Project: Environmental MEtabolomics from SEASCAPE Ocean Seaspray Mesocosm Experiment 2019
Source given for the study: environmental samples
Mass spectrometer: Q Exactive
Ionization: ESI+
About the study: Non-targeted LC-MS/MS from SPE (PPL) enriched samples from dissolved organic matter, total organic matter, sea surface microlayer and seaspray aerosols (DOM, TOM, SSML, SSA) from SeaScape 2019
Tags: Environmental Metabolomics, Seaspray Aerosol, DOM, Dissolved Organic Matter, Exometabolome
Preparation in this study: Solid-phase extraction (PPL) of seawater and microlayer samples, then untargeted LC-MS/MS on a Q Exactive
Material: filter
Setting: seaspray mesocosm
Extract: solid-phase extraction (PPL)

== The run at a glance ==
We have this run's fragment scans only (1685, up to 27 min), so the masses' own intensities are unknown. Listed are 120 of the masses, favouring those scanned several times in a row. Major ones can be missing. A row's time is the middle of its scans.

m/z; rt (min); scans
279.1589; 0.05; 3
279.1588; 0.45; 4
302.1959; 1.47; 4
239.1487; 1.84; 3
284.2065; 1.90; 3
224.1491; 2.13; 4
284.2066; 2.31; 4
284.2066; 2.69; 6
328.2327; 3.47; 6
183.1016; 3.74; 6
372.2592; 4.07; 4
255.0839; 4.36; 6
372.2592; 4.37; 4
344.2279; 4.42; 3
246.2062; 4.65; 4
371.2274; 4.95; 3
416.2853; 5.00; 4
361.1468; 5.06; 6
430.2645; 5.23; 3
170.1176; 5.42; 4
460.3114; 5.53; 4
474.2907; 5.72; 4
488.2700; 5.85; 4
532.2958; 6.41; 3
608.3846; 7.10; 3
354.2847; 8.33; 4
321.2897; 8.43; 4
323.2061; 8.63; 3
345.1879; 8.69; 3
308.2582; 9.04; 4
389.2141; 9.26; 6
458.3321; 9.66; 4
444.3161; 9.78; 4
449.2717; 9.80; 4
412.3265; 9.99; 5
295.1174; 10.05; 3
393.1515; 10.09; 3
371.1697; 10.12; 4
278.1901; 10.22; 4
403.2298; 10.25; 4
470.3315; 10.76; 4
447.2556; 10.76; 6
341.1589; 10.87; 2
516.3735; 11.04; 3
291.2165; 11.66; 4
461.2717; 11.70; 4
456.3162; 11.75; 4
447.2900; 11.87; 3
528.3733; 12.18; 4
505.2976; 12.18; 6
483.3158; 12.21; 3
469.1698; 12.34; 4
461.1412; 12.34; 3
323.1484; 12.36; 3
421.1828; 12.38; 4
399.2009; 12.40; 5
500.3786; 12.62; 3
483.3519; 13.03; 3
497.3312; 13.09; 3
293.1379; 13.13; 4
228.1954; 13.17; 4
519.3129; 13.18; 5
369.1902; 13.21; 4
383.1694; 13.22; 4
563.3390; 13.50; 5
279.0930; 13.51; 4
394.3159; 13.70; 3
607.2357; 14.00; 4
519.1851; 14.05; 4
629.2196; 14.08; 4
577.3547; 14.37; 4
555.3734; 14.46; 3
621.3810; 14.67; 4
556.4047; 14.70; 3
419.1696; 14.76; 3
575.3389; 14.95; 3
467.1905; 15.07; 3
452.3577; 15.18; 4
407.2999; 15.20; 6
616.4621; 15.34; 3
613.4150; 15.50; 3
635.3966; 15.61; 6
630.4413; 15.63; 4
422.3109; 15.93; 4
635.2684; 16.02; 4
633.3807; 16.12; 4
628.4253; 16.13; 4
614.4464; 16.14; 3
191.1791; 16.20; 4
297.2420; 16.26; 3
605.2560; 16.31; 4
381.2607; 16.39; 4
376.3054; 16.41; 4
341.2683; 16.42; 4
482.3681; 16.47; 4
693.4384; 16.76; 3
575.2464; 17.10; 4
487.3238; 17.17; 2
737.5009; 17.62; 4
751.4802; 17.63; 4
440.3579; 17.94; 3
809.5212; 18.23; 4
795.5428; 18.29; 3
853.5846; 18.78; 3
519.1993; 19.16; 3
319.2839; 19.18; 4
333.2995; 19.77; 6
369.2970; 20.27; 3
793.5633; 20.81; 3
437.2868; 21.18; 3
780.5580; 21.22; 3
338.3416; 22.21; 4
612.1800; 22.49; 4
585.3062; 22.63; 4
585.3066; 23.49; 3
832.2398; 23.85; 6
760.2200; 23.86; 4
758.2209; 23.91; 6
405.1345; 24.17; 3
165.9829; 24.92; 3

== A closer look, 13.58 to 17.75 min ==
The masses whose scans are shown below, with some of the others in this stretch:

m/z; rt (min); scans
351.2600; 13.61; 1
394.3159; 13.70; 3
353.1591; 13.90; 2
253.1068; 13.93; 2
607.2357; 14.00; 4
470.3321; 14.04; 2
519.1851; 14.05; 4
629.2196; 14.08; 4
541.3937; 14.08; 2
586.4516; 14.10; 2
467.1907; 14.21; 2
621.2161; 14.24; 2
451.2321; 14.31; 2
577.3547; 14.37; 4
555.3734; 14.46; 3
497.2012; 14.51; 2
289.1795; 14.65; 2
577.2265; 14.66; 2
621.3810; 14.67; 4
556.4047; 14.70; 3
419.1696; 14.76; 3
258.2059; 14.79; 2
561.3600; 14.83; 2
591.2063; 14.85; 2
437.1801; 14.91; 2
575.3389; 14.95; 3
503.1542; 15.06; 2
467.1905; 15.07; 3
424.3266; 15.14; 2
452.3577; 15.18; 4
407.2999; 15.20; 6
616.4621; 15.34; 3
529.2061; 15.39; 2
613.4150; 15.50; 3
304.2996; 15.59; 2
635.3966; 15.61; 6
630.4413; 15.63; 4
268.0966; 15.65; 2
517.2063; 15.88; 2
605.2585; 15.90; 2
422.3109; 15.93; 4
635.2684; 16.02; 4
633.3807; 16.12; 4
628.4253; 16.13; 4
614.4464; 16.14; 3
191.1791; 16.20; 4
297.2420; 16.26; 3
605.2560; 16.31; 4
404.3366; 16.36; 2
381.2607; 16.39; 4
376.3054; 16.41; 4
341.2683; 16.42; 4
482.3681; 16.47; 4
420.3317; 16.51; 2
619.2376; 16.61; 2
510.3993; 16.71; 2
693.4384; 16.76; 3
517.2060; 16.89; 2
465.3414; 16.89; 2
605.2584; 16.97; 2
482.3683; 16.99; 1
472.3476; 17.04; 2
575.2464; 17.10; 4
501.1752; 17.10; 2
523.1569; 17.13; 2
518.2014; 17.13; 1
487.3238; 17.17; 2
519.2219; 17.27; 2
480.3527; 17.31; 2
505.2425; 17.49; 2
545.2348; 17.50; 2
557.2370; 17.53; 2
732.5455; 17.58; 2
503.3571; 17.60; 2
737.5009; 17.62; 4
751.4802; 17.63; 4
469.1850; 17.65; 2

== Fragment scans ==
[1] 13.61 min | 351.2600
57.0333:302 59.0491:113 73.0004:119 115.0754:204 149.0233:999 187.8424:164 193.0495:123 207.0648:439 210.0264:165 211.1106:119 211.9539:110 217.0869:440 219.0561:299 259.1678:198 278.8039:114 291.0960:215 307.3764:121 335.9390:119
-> By mass alone: 115.0754 C6H11O2+, 59.0491 C3H7O+, 57.0333 C3H5O+. Formula: undetermined. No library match.

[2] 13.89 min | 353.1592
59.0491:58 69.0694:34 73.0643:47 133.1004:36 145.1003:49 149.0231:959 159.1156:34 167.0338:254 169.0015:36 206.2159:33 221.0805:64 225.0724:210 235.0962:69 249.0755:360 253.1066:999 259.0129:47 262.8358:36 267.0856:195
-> Likely formula C18H24O7 ([M+H]+, ion C18H25O7+). (p = 0.92).
Assigned peaks:
267.0856 = C13H15O6+ (loss of C5H10O)
253.1066 = C13H17O5+ (loss of C5H8O2)
249.0755 = C13H13O5+ (loss of C5H12O2)
235.0962 = C13H15O4+ (loss of C5H10O3)
221.0805 = C12H13O4+ (loss of C6H12O3)
167.0338 = C8H7O4+ (loss of C10H18O3)
149.0231 = C8H5O3+
145.1003 = C11H13+
73.0643 = C4H9O+
59.0491 = C3H7O+

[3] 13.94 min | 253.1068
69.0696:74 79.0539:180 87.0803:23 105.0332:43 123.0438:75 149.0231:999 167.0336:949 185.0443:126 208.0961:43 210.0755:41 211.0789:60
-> Likely formula C13H16O5 ([M+H]+, ion C13H17O5+). (p = 0.99).
Candidates for C13H16O5 [M+H]+, with the chance of each:
4-(5-hydroxypentoxycarbonyl)benzoic acid, O=C(O)c1ccc(C(=O)OCCCCCO)cc1: 19%
none of these: 81%
Assigned peaks:
185.0443 = C8H9O5+ (loss of C5H8)
167.0336 = C8H7O4+ (loss of C5H10O)
149.0231 = C8H5O3+ (loss of C5H12O2)
123.0438 = C7H7O2+ (loss of C6H10O3)
105.0332 = C7H5O+ (loss of C6H12O4)
79.0539 = C6H7+ (loss of C7H10O5)
69.0696 = C5H9+ (loss of C8H8O5)

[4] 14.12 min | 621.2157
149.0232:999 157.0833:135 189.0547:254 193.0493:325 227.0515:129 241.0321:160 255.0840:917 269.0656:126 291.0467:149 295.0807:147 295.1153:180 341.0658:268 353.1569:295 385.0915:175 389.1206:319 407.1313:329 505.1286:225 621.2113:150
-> Likely formula C28H38O14 ([M+Na]+, ion C28H38NaO14+). (p = 0.91). Class: Carboxylic acids and derivatives.
Assigned peaks:
621.2113 = C28H38NaO14+ (precursor)
407.1313 = C18H24NaO9+
389.1206 = C18H22NaO8+
353.1569 = C16H26NaO7+
341.0658 = C18H13O7+
295.1153 = C13H20NaO6+
295.0807 = C14H15O7+
291.0467 = C12H12NaO7+
269.0656 = C12H13O7+
255.0840 = C10H16NaO6+
241.0321 = C8H10NaO7+
227.0515 = C8H12NaO6+
193.0493 = C10H9O4+
189.0547 = C11H9O3+
157.0833 = C6H14NaO3+
149.0232 = C8H5O3+

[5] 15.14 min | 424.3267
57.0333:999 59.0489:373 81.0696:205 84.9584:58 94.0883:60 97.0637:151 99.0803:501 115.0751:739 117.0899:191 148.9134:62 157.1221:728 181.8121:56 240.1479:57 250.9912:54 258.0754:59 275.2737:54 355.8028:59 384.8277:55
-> Tentatively C=CCOCC(C)OCC(C)OCC(C)OCC(C)OCC(C)OCC(C)O (C21H42O7, [M+NH4]+). (p = 0.61).
Candidates for C21H42O7 [M+NH4]+, with the chance of each:
C=CCOCC(C)OCC(C)OCC(C)OCC(C)OCC(C)OCC(C)O: 61%
C=CCOC(C)COC(C)COC(C)COC(C)COC(C)COC(C)CO (in silico): 3%
none of these: 36%
Assigned peaks:
275.2737 = C20H35+
157.1221 = C9H17O2+
117.0899 = C6H13O2+
115.0751 = C6H11O2+
99.0803 = C6H11O+
97.0637 = C6H9O+
81.0696 = C6H9+
59.0489 = C3H7O+
57.0333 = C3H5O+

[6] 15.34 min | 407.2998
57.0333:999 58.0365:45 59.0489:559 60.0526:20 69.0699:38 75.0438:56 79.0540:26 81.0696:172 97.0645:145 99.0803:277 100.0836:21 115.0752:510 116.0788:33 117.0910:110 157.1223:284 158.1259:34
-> This mass peaks at the same time as that of scan 5, and the two masses fit one molecule, C21H42O7, as [M+NH4]+ there and [M+H]+ here. So this ion is probably C21H43O7+.
Assigned peaks:
157.1223 = C9H17O2+
117.0910 = C6H13O2+
115.0752 = C6H11O2+
99.0803 = C6H11O+
97.0645 = C6H9O+
81.0696 = C6H9+
75.0438 = C3H7O2+
59.0489 = C3H7O+
57.0333 = C3H5O+

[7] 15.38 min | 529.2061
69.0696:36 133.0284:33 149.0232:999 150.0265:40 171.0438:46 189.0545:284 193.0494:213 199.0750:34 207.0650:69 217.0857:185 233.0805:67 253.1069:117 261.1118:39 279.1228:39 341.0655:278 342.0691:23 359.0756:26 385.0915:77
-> Best ion formula, uncertain: C28H33O10+. (p = 0.75).
Assigned peaks:
385.0915 = C20H17O8+ (loss of C8H16O2)
341.0655 = C18H13O7+ (loss of C10H20O3)
253.1069 = C13H17O5+
233.0805 = C13H13O4+
217.0857 = C13H13O3+
207.0650 = C11H11O4+
193.0494 = C10H9O4+
189.0545 = C11H9O3+
171.0438 = C11H7O2+
149.0232 = C8H5O3+

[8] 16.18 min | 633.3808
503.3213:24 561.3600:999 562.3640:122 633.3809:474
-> Likely formula C30H58O12 ([M+Na]+, ion C30H58NaO12+). Another ion of the same compound would help confirm this. (p = 0.91).
Assigned peaks:
633.3809 = C30H58NaO12+ (precursor)
561.3600 = C27H54NaO10+ (loss of C3H4O2)

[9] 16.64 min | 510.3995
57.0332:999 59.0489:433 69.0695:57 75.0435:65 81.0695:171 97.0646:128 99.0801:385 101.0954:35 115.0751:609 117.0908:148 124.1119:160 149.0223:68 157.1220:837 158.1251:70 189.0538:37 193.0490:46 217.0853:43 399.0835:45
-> Best ion formula, uncertain: C26H56NO8+. (p = 0.74).
Assigned peaks:
157.1220 = C9H17O2+
149.0223 = C8H5O3+
117.0908 = C6H13O2+
115.0751 = C6H11O2+
99.0801 = C6H11O+
97.0646 = C6H9O+
81.0695 = C6H9+
75.0435 = C3H7O2+
69.0695 = C5H9+
59.0489 = C3H7O+
57.0332 = C3H5O+

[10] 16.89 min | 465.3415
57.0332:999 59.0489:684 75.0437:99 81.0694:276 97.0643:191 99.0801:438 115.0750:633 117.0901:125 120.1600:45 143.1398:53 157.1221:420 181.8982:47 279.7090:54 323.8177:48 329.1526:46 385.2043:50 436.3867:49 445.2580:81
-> Likely formula C24H48O8 ([M+H]+, ion C24H49O8+). (p = 0.87). Class: Organooxygen compounds.
Candidates, with the chance of each:
C=CCOCC(C)OCC(C)OCC(C)OCC(C)OCC(C)OCC(C)OCC(C)O as [M+H]+ (in silico): 16%
PPG (8), CC(O)COC(C)COC(C)COC(C)COC(C)COC(C)COC(C)COC(C)CO as [M+H-H2O]+: 10%
none of these: 74%
Assigned peaks:
157.1221 = C9H17O2+
117.0901 = C6H13O2+
115.0750 = C6H11O2+
99.0801 = C6H11O+
97.0643 = C6H9O+
81.0694 = C6H9+
75.0437 = C3H7O2+
59.0489 = C3H7O+
57.0332 = C3H5O+

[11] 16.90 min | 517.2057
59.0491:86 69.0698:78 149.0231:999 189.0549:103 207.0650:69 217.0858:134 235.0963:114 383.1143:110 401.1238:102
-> Likely formula C27H32O10 ([M+H]+, ion C27H33O10+). (p = 0.73).
Assigned peaks:
235.0963 = C13H15O4+
217.0858 = C13H13O3+
207.0650 = C11H11O4+
189.0549 = C11H9O3+
149.0231 = C8H5O3+
69.0698 = C5H9+
59.0491 = C3H7O+

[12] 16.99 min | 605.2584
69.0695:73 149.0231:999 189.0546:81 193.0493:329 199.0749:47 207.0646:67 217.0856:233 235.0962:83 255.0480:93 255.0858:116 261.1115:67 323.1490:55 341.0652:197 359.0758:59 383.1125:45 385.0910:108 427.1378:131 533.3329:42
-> Likely formula C31H40O12 ([M+H]+, ion C31H41O12+). (p = 0.88).
Assigned peaks:
427.1378 = C23H23O8+ (loss of C8H18O4)
385.0910 = C20H17O8+
383.1125 = C21H19O7+
359.0758 = C18H15O8+
341.0652 = C18H13O7+
323.1490 = C17H23O6+
261.1115 = C15H17O4+
255.0858 = C12H15O6+
235.0962 = C13H15O4+
217.0856 = C13H13O3+
207.0646 = C11H11O4+
199.0749 = C13H11O2+
193.0493 = C10H9O4+
189.0546 = C11H9O3+
149.0231 = C8H5O3+
69.0695 = C5H9+

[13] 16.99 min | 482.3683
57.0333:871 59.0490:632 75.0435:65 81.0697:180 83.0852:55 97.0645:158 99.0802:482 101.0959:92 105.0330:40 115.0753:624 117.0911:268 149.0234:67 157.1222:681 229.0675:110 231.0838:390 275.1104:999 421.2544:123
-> Composition C24H52NO8+; not identified further. Another ion of the same compound would help confirm this. (p = 0.90).
Assigned peaks:
157.1222 = C9H17O2+
149.0234 = C8H5O3+
117.0911 = C6H13O2+
115.0753 = C6H11O2+
105.0330 = C7H5O+
101.0959 = C6H13O+
99.0802 = C6H11O+
97.0645 = C6H9O+
83.0852 = C6H11+
81.0697 = C6H9+
75.0435 = C3H7O2+
59.0490 = C3H7O+
57.0333 = C3H5O+

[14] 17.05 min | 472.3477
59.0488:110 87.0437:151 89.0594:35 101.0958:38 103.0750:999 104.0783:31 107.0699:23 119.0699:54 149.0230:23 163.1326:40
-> By mass alone: 119.0699 C5H11O3+, 103.0750 C5H11O2+, 87.0437 C4H7O2+, 59.0488 C3H7O+. Formula: undetermined. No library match.

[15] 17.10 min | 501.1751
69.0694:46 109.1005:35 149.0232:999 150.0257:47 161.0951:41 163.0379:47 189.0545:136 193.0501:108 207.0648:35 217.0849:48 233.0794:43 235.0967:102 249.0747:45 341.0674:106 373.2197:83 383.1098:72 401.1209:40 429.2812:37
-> Likely formula C26H28O10 ([M+H]+, ion C26H29O10+). (p = 0.85).
Assigned peaks:
249.0747 = C13H13O5+
235.0967 = C13H15O4+
233.0794 = C13H13O4+
217.0849 = C13H13O3+
189.0545 = C11H9O3+
163.0379 = C9H7O3+
161.0951 = C11H13O+
149.0232 = C8H5O3+
69.0694 = C5H9+

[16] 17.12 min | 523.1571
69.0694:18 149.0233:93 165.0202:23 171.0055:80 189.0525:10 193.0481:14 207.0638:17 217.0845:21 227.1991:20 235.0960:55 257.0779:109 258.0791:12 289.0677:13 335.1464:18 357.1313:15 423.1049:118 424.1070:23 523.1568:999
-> Appears at about the same time as scan 15, and the two masses fit one molecule, C26H28O10, as [M+H]+ there and [M+Na]+ here. That would make the ion C26H28NaO10+.
Assigned peaks:
523.1568 = C26H28NaO10+ (precursor)
423.1049 = C21H20NaO8+ (loss of C5H8O2)
289.0677 = C13H14NaO6+
257.0779 = C13H14NaO4+
235.0960 = C13H15O4+
217.0845 = C13H13O3+
207.0638 = C11H11O4+
193.0481 = C10H9O4+
189.0525 = C9H10NaO3+
149.0233 = C8H5O3+
69.0694 = C5H9+

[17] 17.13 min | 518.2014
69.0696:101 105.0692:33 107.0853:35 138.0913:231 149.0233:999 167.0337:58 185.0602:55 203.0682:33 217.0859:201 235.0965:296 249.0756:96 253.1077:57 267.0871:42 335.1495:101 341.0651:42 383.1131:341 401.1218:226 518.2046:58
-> Elutes with scan 15, and together they fit one molecule, C26H28O10, as [M+H]+ there and [M+NH4]+ here. So this ion is probably C26H32NO10+.
Assigned peaks:
518.2046 = C26H32NO10+ (precursor)
401.1218 = C21H21O8+ (loss of C5H11NO2)
341.0651 = C18H13O7+ (loss of C8H19NO3)
249.0756 = C13H13O5+
235.0965 = C13H15O4+
217.0859 = C13H13O3+
185.0602 = C12H9O2+
167.0337 = C8H7O4+
149.0233 = C8H5O3+
69.0696 = C5H9+

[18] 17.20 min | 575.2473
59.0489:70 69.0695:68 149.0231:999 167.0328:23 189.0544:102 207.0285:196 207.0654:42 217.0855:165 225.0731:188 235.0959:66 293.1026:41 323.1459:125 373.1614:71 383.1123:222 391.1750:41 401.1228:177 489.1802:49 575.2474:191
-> Likely formula C28H40O11 ([M+Na]+, ion C28H40NaO11+). This scan alone may not settle the call. (p = 0.76).
Assigned peaks:
575.2474 = C28H40NaO11+ (precursor)
391.1750 = C21H27O7+ (loss of C7H13NaO4)
373.1614 = C19H26NaO6+
323.1459 = C15H24NaO6+
235.0959 = C13H15O4+
225.0731 = C9H14NaO5+
217.0855 = C13H13O3+
207.0654 = C11H11O4+
207.0285 = C10H7O5+
189.0544 = C11H9O3+
149.0231 = C8H5O3+
69.0695 = C5H9+
59.0489 = C3H7O+

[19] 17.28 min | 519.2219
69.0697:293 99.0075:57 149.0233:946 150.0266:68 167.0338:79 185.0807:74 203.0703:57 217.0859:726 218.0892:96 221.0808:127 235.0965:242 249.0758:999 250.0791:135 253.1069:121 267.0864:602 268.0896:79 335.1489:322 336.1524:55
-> By mass alone: 99.0075 C4H3O3+, 69.0697 C5H9+. Formula: undetermined. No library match.

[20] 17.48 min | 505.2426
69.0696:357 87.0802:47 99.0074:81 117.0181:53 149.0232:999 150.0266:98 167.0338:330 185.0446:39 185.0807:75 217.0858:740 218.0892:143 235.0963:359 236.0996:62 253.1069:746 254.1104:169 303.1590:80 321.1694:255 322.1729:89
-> Best ion formula, uncertain: C27H37O9+. (p = 0.64).
Assigned peaks:
321.1694 = C18H25O5+ (loss of C9H12O4)
303.1590 = C18H23O4+
253.1069 = C13H17O5+
235.0963 = C13H15O4+
217.0858 = C13H13O3+
185.0807 = C9H13O4+
167.0338 = C8H7O4+
149.0232 = C8H5O3+
117.0181 = C4H5O4+
99.0074 = C4H3O3+
87.0802 = C5H11O+
69.0696 = C5H9+

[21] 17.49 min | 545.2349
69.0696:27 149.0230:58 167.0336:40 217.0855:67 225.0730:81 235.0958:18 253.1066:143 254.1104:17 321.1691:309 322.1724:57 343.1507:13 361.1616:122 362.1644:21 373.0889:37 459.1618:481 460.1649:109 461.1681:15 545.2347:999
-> Likely formula C27H38O10 ([M+Na]+, ion C27H38NaO10+). (p = 0.88).
Assigned peaks:
545.2347 = C27H38NaO10+ (precursor)
459.1618 = C22H28NaO9+ (loss of C5H10O)
373.0889 = C17H18NaO8+ (loss of C10H20O2)
361.1616 = C18H26NaO6+ (loss of C9H12O4)
321.1691 = C18H25O5+
253.1066 = C13H17O5+
225.0730 = C9H14NaO5+
217.0855 = C13H13O3+
167.0336 = C8H7O4+
149.0230 = C8H5O3+
69.0696 = C5H9+

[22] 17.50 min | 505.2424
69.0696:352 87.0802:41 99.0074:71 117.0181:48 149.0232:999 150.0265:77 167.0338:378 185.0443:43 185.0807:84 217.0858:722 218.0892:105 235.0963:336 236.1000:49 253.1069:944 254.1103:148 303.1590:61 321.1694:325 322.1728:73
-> Comes out with scan 21, and the two masses fit one molecule, C27H38O10, as [M+Na]+ there and [M+H-H2O]+ here. So this ion is probably C27H37O9+.
Assigned peaks:
321.1694 = C18H25O5+ (loss of C9H12O4)
303.1590 = C18H23O4+
253.1069 = C13H17O5+
235.0963 = C13H15O4+
217.0858 = C13H13O3+
185.0807 = C9H13O4+
185.0443 = C8H9O5+
167.0338 = C8H7O4+
149.0232 = C8H5O3+
117.0181 = C4H5O4+
99.0074 = C4H3O3+
87.0802 = C5H11O+
69.0696 = C5H9+

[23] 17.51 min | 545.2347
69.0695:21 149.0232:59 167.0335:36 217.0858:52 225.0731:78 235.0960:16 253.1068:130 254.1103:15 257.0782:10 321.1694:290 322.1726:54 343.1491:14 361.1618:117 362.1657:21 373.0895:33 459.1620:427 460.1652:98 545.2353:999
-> Likely formula C27H38O10 ([M+Na]+, ion C27H38NaO10+). (p = 0.88).
Assigned peaks:
545.2353 = C27H38NaO10+ (precursor)
459.1620 = C22H28NaO9+ (loss of C5H10O)
373.0895 = C17H18NaO8+ (loss of C10H20O2)
361.1618 = C18H26NaO6+ (loss of C9H12O4)
321.1694 = C18H25O5+
253.1068 = C13H17O5+
225.0731 = C9H14NaO5+
217.0858 = C13H13O3+
167.0335 = C8H7O4+
149.0232 = C8H5O3+
69.0695 = C5H9+

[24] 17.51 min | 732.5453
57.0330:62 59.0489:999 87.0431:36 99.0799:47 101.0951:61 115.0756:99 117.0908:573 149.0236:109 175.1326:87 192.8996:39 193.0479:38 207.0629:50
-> C36H74O13, seen as [M+NH4]+; assigned to PPG (12), CC(O)COC(C)COC(C)COC(C)COC(C)COC(C)COC(C)COC(C)COC(C)COC(C)COC(C)COC(C)CO. (p = 0.94).
Candidates for C36H74O13 [M+NH4]+, with the chance of each:
PPG (12), CC(O)COC(C)COC(C)COC(C)COC(C)COC(C)COC(C)COC(C)COC(C)COC(C)COC(C)COC(C)CO: 94%
none of these: 6%
Assigned peaks:
175.1326 = C9H19O3+
149.0236 = C8H5O3+
117.0908 = C6H13O2+
115.0756 = C6H11O2+
101.0951 = C6H13O+
99.0799 = C6H11O+
59.0489 = C3H7O+
57.0330 = C3H5O+

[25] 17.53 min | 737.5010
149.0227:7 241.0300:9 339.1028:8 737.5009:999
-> Appears at about the same time as scan 24, and together they fit one molecule, C36H74O13, as [M+NH4]+ there and [M+Na]+ here. That would make the ion C36H74NaO13+.

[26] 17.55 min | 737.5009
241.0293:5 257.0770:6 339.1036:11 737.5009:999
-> Appears at about the same time as scan 24, and together they fit one molecule, C36H74O13, as [M+NH4]+ there and [M+Na]+ here. Likely PPG (12), CC(O)COC(C)COC(C)COC(C)COC(C)COC(C)COC(C)COC(C)COC(C)COC(C)COC(C)COC(C)CO (C36H74O13, [M+Na]+). Another ion of the same compound would help confirm this. (p = 0.88)

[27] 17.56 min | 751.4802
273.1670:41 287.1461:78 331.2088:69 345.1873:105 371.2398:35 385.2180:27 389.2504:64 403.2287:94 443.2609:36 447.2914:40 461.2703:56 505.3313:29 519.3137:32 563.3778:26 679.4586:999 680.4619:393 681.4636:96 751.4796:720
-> Likely formula C36H72O14 ([M+Na]+, ion C36H72NaO14+). Another ion of the same compound would help confirm this. (p = 0.88).
Assigned peaks:
751.4796 = C36H72NaO14+ (precursor)
679.4586 = C33H68NaO12+ (loss of C3H4O2)
461.2703 = C21H42NaO9+
403.2287 = C18H36NaO8+
389.2504 = C18H38NaO7+
345.1873 = C15H30NaO7+
331.2088 = C15H32NaO6+
287.1461 = C12H24NaO6+
273.1670 = C12H26NaO5+

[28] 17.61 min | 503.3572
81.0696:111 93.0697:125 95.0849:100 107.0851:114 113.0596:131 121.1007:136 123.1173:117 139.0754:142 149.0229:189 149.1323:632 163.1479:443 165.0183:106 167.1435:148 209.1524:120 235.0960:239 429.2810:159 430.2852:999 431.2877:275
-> By mass alone: 163.1479 C12H19+, 149.1323 C11H17+, 139.0754 C8H11O2+, 121.1007 C9H13+, 113.0596 C6H9O2+, 107.0851 C8H11+, 95.0849 C7H11+, 93.0697 C7H9+, 81.0696 C6H9+. Formula: undetermined. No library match.

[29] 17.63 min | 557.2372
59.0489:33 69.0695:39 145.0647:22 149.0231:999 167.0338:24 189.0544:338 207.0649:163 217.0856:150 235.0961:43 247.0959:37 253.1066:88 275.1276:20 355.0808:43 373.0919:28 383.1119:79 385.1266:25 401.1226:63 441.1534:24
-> Best ion formula, uncertain: C30H37O10+. (p = 0.65).
Assigned peaks:
401.1226 = C21H21O8+ (loss of C9H16O2)
383.1119 = C21H19O7+ (loss of C9H18O3)
355.0808 = C19H15O7+
253.1066 = C13H17O5+
235.0961 = C13H15O4+
217.0856 = C13H13O3+
207.0649 = C11H11O4+
189.0544 = C11H9O3+
149.0231 = C8H5O3+

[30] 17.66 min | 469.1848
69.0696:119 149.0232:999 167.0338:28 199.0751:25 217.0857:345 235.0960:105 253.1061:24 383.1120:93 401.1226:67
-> Best ion formula, uncertain: C26H29O8+. (p = 0.58).
Assigned peaks:
401.1226 = C21H21O8+ (loss of C5H8)
383.1120 = C21H19O7+ (loss of C5H10O)
235.0960 = C13H15O4+
217.0857 = C13H13O3+
149.0232 = C8H5O3+
69.0696 = C5H9+

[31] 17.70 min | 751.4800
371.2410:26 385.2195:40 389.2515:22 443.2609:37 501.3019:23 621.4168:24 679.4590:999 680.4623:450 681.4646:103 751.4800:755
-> Likely formula C36H72O14 ([M+Na]+, ion C36H72NaO14+). Another ion of the same compound would help confirm this. (p = 0.83).
Assigned peaks:
751.4800 = C36H72NaO14+ (precursor)
679.4590 = C33H68NaO12+ (loss of C3H4O2)

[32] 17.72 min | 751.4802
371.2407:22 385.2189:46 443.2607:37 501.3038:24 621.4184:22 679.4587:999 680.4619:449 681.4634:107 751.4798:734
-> Likely formula C36H72O14 ([M+Na]+, ion C36H72NaO14+). Another ion of the same compound would help confirm this. (p = 0.77).
Assigned peaks:
751.4798 = C36H72NaO14+ (precursor)
679.4587 = C33H68NaO12+ (loss of C3H4O2)
385.2189 = C18H34NaO7+

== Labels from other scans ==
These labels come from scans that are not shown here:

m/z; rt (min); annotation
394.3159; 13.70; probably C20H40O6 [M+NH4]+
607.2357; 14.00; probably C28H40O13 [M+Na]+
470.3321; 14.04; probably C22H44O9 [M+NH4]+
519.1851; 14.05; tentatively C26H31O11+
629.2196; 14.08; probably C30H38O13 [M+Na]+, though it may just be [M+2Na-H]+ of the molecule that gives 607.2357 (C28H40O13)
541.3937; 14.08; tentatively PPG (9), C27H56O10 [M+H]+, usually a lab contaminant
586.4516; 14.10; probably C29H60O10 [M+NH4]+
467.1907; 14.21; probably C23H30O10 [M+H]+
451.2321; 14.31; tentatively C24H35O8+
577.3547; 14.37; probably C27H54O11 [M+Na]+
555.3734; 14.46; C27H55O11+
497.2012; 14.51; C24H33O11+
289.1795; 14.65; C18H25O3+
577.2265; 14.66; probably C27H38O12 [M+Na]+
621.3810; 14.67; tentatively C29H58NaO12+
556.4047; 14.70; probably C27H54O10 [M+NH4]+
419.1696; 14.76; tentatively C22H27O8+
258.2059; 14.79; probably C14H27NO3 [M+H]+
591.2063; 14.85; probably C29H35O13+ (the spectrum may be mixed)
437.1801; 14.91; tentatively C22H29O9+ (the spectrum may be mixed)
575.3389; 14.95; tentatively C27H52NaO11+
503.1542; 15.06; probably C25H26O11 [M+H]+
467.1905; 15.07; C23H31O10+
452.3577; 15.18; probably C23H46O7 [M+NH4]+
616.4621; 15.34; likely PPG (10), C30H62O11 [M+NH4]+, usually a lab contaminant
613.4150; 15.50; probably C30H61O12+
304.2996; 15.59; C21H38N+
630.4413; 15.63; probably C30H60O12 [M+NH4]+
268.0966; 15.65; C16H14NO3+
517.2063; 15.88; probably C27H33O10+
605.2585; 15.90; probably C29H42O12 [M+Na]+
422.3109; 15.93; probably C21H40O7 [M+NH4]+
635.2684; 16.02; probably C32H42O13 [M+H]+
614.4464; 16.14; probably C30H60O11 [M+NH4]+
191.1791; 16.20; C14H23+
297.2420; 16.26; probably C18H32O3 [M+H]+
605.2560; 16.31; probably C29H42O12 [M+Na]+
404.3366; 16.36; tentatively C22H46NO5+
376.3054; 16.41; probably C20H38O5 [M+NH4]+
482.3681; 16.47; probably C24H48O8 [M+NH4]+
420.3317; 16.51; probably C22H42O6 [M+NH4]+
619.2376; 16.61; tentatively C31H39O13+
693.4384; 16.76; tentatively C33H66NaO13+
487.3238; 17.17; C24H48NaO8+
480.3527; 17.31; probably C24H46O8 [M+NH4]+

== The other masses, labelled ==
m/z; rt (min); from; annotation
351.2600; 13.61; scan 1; unknown
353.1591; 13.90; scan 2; probably C18H24O7 [M+H]+
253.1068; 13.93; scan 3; probably C13H16O5 [M+H]+
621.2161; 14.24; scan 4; probably C28H38O14 [M+Na]+
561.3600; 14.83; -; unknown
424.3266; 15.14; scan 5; tentatively C=CCOCC(C)OCC(C)OCC(C)OCC(C)OCC(C)OCC(C)O, C21H42O7 [M+NH4]+, usually a lab contaminant
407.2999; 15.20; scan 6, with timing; probably [M+H]+ of the molecule that gives 424.3266 (tentatively C=CCOCC(C)OCC(C)OCC(C)OCC(C)OCC(C)OCC(C)O), usually a lab contaminant
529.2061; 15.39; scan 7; tentatively C28H33O10+
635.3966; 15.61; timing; probably [M+Na]+ of the molecule that gives 630.4413 (C30H60O12)
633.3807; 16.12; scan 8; probably C30H58O12 [M+Na]+
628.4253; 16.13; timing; probably [M+NH4]+ of the molecule that gives 633.3807 (C30H58O12)
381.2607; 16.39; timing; probably [M+Na]+ of the molecule that gives 376.3054 (C20H38O5)
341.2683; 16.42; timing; probably [M+H-H2O]+ of the molecule that gives 376.3054 (C20H38O5)
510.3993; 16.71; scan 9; tentatively C26H56NO8+
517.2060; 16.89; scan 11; probably C27H32O10 [M+H]+
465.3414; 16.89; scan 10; probably C24H48O8 [M+H]+
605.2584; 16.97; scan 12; probably C31H40O12 [M+H]+
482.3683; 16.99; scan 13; probably C24H52NO8+
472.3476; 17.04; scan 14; unknown
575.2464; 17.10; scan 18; probably C28H40O11 [M+Na]+
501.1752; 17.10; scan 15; probably C26H28O10 [M+H]+
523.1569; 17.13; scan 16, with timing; probably [M+Na]+ of the molecule that gives 501.1752 (C26H28O10)
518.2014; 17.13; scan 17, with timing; probably [M+NH4]+ of the molecule that gives 501.1752 (C26H28O10)
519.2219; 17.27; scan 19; unknown
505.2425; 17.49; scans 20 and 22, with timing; probably [M+H-H2O]+ of the molecule that gives 545.2348 (C27H38O10)
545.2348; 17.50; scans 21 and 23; probably C27H38O10 [M+Na]+
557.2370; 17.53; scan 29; tentatively C30H37O10+
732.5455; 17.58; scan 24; PPG (12), C36H74O13 [M+NH4]+, usually a lab contaminant
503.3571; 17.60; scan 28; unknown
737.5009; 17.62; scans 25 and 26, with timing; probably [M+Na]+ of the molecule that gives 732.5455 (PPG (12)), usually a lab contaminant
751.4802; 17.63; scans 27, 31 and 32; probably C36H72O14 [M+Na]+
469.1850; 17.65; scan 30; tentatively C26H29O8+

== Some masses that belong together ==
- At 15.14 min, 2 masses probably come from one molecule, tentatively C=CCOCC(C)OCC(C)OCC(C)OCC(C)OCC(C)OCC(C)O (C21H42O7), usually a lab contaminant: 424.3266 [M+NH4]+ and 407.2999 [M+H]+.
- At 15.63 min, 2 masses probably come from one molecule, C30H60O12: 630.4413 [M+NH4]+ and 635.3966 [M+Na]+.
- At 16.12 min, 2 masses probably come from one molecule, C30H58O12: 633.3807 [M+Na]+ and 628.4253 [M+NH4]+.
- At 16.41 min, 3 masses probably come from one molecule, C20H38O5: 376.3054 [M+NH4]+, 381.2607 [M+Na]+ and 341.2683 [M+H-H2O]+.
- At 17.10 min, 3 masses probably come from one molecule, C26H28O10: 501.1752 [M+H]+, 523.1569 [M+Na]+ and 518.2014 [M+NH4]+.
- At 17.50 min, 2 masses probably come from one molecule, C27H38O10: 545.2348 [M+Na]+ and 505.2425 [M+H-H2O]+.
- At 17.58 min, 2 masses probably come from one molecule, PPG (12) (C36H74O13), usually a lab contaminant: 732.5455 [M+NH4]+ and 737.5009 [M+Na]+.